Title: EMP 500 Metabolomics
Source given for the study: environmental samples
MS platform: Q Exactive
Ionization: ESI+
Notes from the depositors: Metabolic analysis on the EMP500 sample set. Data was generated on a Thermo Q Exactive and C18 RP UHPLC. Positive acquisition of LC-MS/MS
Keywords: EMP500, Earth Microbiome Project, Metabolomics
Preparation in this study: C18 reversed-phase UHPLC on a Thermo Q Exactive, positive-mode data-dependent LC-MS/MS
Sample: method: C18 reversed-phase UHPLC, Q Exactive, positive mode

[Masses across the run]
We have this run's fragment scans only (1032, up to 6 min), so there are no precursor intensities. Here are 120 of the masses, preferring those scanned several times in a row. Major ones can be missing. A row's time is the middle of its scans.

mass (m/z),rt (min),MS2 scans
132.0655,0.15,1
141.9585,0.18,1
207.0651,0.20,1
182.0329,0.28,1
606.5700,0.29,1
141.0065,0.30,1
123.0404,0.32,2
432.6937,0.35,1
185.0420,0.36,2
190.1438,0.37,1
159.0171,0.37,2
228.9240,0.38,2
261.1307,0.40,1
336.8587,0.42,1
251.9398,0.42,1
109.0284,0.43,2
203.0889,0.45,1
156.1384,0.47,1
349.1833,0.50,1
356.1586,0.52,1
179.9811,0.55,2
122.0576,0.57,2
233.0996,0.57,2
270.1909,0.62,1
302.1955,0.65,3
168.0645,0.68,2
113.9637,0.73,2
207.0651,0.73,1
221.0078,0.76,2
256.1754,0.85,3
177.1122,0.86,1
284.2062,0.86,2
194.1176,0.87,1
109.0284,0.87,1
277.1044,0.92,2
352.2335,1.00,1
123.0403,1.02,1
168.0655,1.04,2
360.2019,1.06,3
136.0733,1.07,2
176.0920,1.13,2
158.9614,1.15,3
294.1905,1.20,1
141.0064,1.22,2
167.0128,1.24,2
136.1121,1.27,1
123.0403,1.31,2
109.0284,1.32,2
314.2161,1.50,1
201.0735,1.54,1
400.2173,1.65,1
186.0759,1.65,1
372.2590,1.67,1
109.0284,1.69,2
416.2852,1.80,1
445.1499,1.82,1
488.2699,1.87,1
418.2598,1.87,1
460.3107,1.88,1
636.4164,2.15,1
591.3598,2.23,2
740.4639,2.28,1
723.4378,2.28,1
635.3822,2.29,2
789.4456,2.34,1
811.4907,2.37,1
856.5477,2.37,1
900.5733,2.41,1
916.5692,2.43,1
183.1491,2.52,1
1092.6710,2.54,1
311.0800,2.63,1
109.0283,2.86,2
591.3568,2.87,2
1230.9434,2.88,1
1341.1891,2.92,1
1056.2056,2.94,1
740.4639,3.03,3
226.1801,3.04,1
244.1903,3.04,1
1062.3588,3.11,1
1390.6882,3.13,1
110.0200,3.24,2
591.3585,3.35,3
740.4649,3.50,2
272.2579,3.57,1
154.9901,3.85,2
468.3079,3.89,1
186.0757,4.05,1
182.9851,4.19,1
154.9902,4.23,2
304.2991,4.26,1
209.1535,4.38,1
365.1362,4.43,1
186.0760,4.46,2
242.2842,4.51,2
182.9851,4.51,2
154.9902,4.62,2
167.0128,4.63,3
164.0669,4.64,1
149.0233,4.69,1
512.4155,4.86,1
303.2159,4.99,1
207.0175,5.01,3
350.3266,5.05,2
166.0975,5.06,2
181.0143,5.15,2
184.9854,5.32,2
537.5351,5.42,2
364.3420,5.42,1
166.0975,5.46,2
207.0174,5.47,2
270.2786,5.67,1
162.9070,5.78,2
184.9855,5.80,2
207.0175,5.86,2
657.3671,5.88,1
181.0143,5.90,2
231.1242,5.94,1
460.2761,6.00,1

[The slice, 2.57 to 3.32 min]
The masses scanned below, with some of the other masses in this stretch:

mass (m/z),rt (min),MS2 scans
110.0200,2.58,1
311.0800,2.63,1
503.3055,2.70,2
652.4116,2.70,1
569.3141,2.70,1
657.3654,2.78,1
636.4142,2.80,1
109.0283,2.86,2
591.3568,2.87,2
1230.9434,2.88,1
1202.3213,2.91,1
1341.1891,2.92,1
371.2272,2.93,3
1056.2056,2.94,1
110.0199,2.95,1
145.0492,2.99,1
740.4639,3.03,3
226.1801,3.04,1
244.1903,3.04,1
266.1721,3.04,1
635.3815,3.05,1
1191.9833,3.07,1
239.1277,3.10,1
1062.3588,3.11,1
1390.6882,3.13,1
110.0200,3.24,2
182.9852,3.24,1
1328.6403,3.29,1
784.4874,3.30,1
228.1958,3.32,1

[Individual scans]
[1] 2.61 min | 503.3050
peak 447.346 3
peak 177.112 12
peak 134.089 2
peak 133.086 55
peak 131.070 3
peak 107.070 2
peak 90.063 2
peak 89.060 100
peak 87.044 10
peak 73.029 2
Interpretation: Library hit: undecaethylene glycol; C22H46O12; [M+H]+; OCCOCCOCCOCCOCCOCCOCCOCCOCCOCCOCCO. (Organic oxygen compounds / Organooxygen compounds).
Peaks: 87.044 = C4H7O2+; 89.060 = C4H9O2+; 107.070 = C4H11O3+; 131.070 = C6H11O3+

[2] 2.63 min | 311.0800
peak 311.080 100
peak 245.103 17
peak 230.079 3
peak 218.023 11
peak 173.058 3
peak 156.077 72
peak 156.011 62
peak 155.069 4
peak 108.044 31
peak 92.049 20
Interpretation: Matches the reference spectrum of Sulfadimethoxine. Formula C12H14N4O4S, ion [M+H]+, structure COc1cc(NS(=O)(=O)c2ccc(N)cc2)nc(OC)n1. Alternative with the same formula: Sulfadoxine (COc1ncnc(NS(=O)(=O)c2ccc(N)cc2)c1OC). (Benzene and substituted derivatives).
Peaks: 92.049 = C6H6N+; 108.044 = C6H6NO+; 156.011 = C6H6NO2S+; 156.077 = C6H10N3O2+; 218.023 = C6H8N3O4S+ (C6H7N lost); 245.103 = C12H13N4O2+ (H2O2S lost); 311.080 = precursor

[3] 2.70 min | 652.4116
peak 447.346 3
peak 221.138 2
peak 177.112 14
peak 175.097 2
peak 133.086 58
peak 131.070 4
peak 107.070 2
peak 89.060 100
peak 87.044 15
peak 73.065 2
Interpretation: [M+NH4]+ of C28H58O15. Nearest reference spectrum HO-PEG14-OH, OCCOCCOCCOCCOCCOCCOCCOCCOCCOCCOCCOCCOCCOCCO; the fit is partial, so an isomer is as likely.
Peaks: 73.065 = C4H9O+; 87.044 = C4H7O2+; 89.060 = C4H9O2+; 131.070 = C6H11O3+; 175.097 = C8H15O4+; 221.138 = C10H21O5+

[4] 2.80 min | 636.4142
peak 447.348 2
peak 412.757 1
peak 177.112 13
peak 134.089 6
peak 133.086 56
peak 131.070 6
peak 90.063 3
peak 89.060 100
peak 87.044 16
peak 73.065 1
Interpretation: C28H62NO14+; most likely C28H58O14 as [M+NH4]+. No structure assigned. Confidence 0.94. Class: Organooxygen compounds.
Peaks: 87.044 = C4H7O2+; 89.060 = C4H9O2+; 131.070 = C6H11O3+
Chance of each structure for C28H58O14 [M+NH4]+: CCOCCOCCOCCOCCOCCOCCOCCOCCOCCOCCOCCOCCOCCO, p=19%; OCCOCCOCCOCCOCCOCCOCCCCOCCOCCOCCOCCOCCOCCO (in silico), p=13%; something else, p=68%

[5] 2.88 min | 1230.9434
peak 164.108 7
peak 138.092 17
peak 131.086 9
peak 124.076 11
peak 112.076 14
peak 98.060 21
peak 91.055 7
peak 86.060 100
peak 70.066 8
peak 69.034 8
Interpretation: Low-mass fragments fit 138.092 C8H12NO+, 131.086 C10H11+, 124.076 C7H10NO+, 112.076 C6H10NO+, 98.060 C5H8NO+, 91.055 C7H7+, 86.060 C4H8NO+, 70.066 C4H8N+, 69.034 C4H5O+.

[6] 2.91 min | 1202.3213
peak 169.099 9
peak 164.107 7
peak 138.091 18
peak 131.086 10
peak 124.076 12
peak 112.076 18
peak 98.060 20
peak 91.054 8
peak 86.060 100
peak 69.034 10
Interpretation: Low-mass fragments fit 164.107 C10H14NO+, 138.091 C8H12NO+, 131.086 C10H11+, 124.076 C7H10NO+, 112.076 C6H10NO+, 98.060 C5H8NO+, 91.054 C7H7+, 86.060 C4H8NO+, 69.034 C4H5O+.

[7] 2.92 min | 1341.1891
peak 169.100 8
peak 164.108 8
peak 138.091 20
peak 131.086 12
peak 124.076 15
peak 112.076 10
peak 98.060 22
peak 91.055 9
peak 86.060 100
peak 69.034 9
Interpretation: Low-mass fragments fit 138.091 C8H12NO+, 131.086 C10H11+, 124.076 C7H10NO+, 112.076 C6H10NO+, 98.060 C5H8NO+, 91.055 C7H7+, 86.060 C4H8NO+, 69.034 C4H5O+.

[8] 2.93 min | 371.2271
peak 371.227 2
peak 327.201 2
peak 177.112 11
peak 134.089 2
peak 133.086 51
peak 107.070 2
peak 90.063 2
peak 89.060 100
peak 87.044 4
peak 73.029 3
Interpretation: The ion is C16H35O9+. Confidence 0.99. Class: Organooxygen compounds.
Peaks: 87.044 = C4H7O2+; 89.060 = C4H9O2+; 371.227 = precursor

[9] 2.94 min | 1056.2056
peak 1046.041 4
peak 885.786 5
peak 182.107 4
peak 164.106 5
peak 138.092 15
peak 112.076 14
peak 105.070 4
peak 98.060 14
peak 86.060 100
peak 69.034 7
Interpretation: Low-mass fragments fit 138.092 C8H12NO+, 112.076 C6H10NO+, 98.060 C5H8NO+, 86.060 C4H8NO+, 69.034 C4H5O+.

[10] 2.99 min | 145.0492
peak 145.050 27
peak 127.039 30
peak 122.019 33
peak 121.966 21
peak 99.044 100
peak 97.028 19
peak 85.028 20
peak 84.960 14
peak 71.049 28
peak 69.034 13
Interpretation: The ion is C6H9O4+. Confidence 1.00.
Peaks: 69.034 = C4H5O+ (C2H4O3 lost); 71.049 = C4H7O+ (C2H2O3 lost); 85.028 = C4H5O2+ (C2H4O2 lost); 97.028 = C5H5O2+ (CH4O2 lost); 99.044 = C5H7O2+ (CH2O2 lost); 127.039 = C6H7O3+ (H2O lost); 145.050 = precursor

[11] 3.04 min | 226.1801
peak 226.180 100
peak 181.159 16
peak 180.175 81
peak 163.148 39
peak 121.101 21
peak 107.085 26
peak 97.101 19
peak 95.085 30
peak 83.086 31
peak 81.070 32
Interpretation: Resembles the [M+H-H2O]+ spectrum of FA 13:1;O2 (m/z 227.1642); the precursor differs by +HN -O. That gives C13H24NO2+. Likely change: O replaced by NH (such as acid to amide). Treat the relationship as a lead only.
Peaks: 81.070 = C6H9+; 83.086 = C6H11+; 95.085 = C7H11+; 97.101 = C7H13+; 107.085 = C8H11+; 121.101 = C9H13+; 163.148 = C12H19+ (CH5NO2 lost); 180.175 = C12H22N+ (CH2O2 lost); 181.159 = C12H21O+ (CH3NO lost); 226.180 = precursor

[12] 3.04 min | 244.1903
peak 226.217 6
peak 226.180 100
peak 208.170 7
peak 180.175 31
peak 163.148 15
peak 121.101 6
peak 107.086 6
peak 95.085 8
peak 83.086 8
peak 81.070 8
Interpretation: C13H26NO3+; most likely C13H25NO3 as [M+H]+. No structure assigned. Confidence 0.98. Class: Fatty Acyls.
Peaks: 81.070 = C6H9+; 83.086 = C6H11+; 95.085 = C7H11+; 107.086 = C8H11+; 121.101 = C9H13+; 163.148 = C12H19+; 180.175 = C12H22N+ (CH2O2 + H2O lost); 208.170 = C13H22NO+ (2 H2O lost); 226.180 = C13H24NO2+ (H2O lost)
Chance of each structure for C13H25NO3 [M+H]+: 13-amino-13-oxotridecanoic acid, NC(=O)CCCCCCCCCCCC(=O)O (in silico), p=21%; something else, p=79%

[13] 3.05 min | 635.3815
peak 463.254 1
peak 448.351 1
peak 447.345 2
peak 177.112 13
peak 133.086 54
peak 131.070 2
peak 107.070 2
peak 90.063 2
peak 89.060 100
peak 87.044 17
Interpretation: Likely HO-PEG14-OH, OCCOCCOCCOCCOCCOCCOCCOCCOCCOCCOCCOCCOCCOCCO or a close isomer (C28H58O15, [M+H]+). Confidence 0.81. Class: Organooxygen compounds.
Peaks: 87.044 = C4H7O2+; 89.060 = C4H9O2+
Chance of each structure for C28H58O15 [M+H]+: HO-PEG14-OH, OCCOCCOCCOCCOCCOCCOCCOCCOCCOCCOCCOCCOCCOCCO, p=42%; something else, p=58%

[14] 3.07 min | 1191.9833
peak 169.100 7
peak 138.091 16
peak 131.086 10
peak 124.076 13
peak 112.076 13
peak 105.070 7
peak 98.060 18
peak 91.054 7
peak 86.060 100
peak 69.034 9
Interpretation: Low-mass fragments fit 138.091 C8H12NO+, 131.086 C10H11+, 124.076 C7H10NO+, 112.076 C6H10NO+, 105.070 C8H9+, 98.060 C5H8NO+, 91.054 C7H7+, 86.060 C4H8NO+, 69.034 C4H5O+.

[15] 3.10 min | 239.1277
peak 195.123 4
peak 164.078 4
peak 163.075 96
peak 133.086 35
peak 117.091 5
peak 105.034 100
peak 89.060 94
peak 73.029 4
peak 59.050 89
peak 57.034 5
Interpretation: C13H19O4+; most likely C13H18O4 as [M+H]+. No structure assigned. Confidence 0.95.
Peaks: 57.034 = C3H5O+; 59.050 = C3H7O+; 73.029 = C3H5O2+; 89.060 = C4H9O2+; 105.034 = C7H5O+; 117.091 = C6H13O2+; 163.075 = C10H11O2+ (C3H8O2 lost)
Chance of each structure for C13H18O4 [M+H]+: 2-[2-(2-methoxyethoxy)ethoxy]-1-phenylethanone, COCCOCCOCC(=O)c1ccccc1, p=14%; 1-(2-hydroxypropoxy)propan-2-yl benzoate, CC(O)COCC(C)OC(=O)c1ccccc1, p=9%; something else, p=77%

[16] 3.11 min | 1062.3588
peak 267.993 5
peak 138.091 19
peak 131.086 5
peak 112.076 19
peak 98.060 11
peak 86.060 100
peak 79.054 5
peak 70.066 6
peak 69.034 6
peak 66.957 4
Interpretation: Low-mass fragments fit 138.091 C8H12NO+, 131.086 C10H11+, 112.076 C6H10NO+, 98.060 C5H8NO+, 86.060 C4H8NO+, 79.054 C6H7+, 70.066 C4H8N+.

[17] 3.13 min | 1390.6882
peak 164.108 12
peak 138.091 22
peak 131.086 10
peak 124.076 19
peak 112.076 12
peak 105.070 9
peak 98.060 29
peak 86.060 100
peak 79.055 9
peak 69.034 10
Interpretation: Low-mass fragments fit 138.091 C8H12NO+, 131.086 C10H11+, 124.076 C7H10NO+, 112.076 C6H10NO+, 105.070 C8H9+, 98.060 C5H8NO+, 86.060 C4H8NO+, 79.055 C6H7+.

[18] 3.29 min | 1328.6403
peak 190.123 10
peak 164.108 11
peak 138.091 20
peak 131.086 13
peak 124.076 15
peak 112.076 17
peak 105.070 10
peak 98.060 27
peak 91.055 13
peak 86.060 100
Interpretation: Low-mass fragments fit 138.091 C8H12NO+, 131.086 C10H11+, 124.076 C7H10NO+, 112.076 C6H10NO+, 105.070 C8H9+, 98.060 C5H8NO+, 91.055 C7H7+, 86.060 C4H8NO+.

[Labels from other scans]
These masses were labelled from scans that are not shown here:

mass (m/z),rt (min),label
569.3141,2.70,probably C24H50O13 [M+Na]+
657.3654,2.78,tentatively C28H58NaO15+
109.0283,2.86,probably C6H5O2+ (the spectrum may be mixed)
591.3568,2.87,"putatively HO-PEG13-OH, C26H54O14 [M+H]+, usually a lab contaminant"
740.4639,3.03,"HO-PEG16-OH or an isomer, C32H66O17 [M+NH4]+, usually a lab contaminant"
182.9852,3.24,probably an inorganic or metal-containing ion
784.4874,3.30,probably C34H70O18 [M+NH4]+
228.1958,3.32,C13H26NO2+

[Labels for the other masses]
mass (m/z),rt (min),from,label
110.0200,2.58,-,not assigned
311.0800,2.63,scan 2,"putatively Sulfadimethoxine or an isomer, C12H14N4O4S [M+H]+, often an added standard"
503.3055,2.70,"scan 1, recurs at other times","putatively undecaethylene glycol, C22H46O12 [M+H]+, usually a lab contaminant (perhaps background, or a peak's tail)"
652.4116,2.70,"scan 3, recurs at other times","tentatively HO-PEG14-OH or an isomer, C28H58O15 [M+NH4]+, usually a lab contaminant (perhaps background, or a peak's tail)"
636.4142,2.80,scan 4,probably C28H58O14 [M+NH4]+
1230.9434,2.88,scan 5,not assigned
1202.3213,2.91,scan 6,not assigned
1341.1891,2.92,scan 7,not assigned
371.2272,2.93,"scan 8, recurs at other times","C16H35O9+ (perhaps background, or a peak's tail)"
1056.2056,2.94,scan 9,not assigned
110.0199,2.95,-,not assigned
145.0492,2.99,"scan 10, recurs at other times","C6H9O4+ (perhaps background, or a peak's tail)"
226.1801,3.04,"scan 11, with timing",probably [M+H-H2O]+ of the molecule that gives 244.1903 (C13H25NO3)
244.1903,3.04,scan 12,probably C13H25NO3 [M+H]+
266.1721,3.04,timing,probably [M+Na]+ of the molecule that gives 244.1903 (C13H25NO3)
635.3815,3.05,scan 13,"likely HO-PEG14-OH or an isomer, C28H58O15 [M+H]+, usually a lab contaminant"
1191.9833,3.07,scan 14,not assigned
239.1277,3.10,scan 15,probably C13H18O4 [M+H]+
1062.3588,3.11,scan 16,not assigned
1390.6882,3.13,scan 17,not assigned
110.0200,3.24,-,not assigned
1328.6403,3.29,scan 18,not assigned

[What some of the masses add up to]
- At 3.04 min, 3 masses probably come from one molecule, C13H25NO3: 244.1903 [M+H]+, 266.1721 [M+Na]+ and 226.1801 [M+H-H2O]+.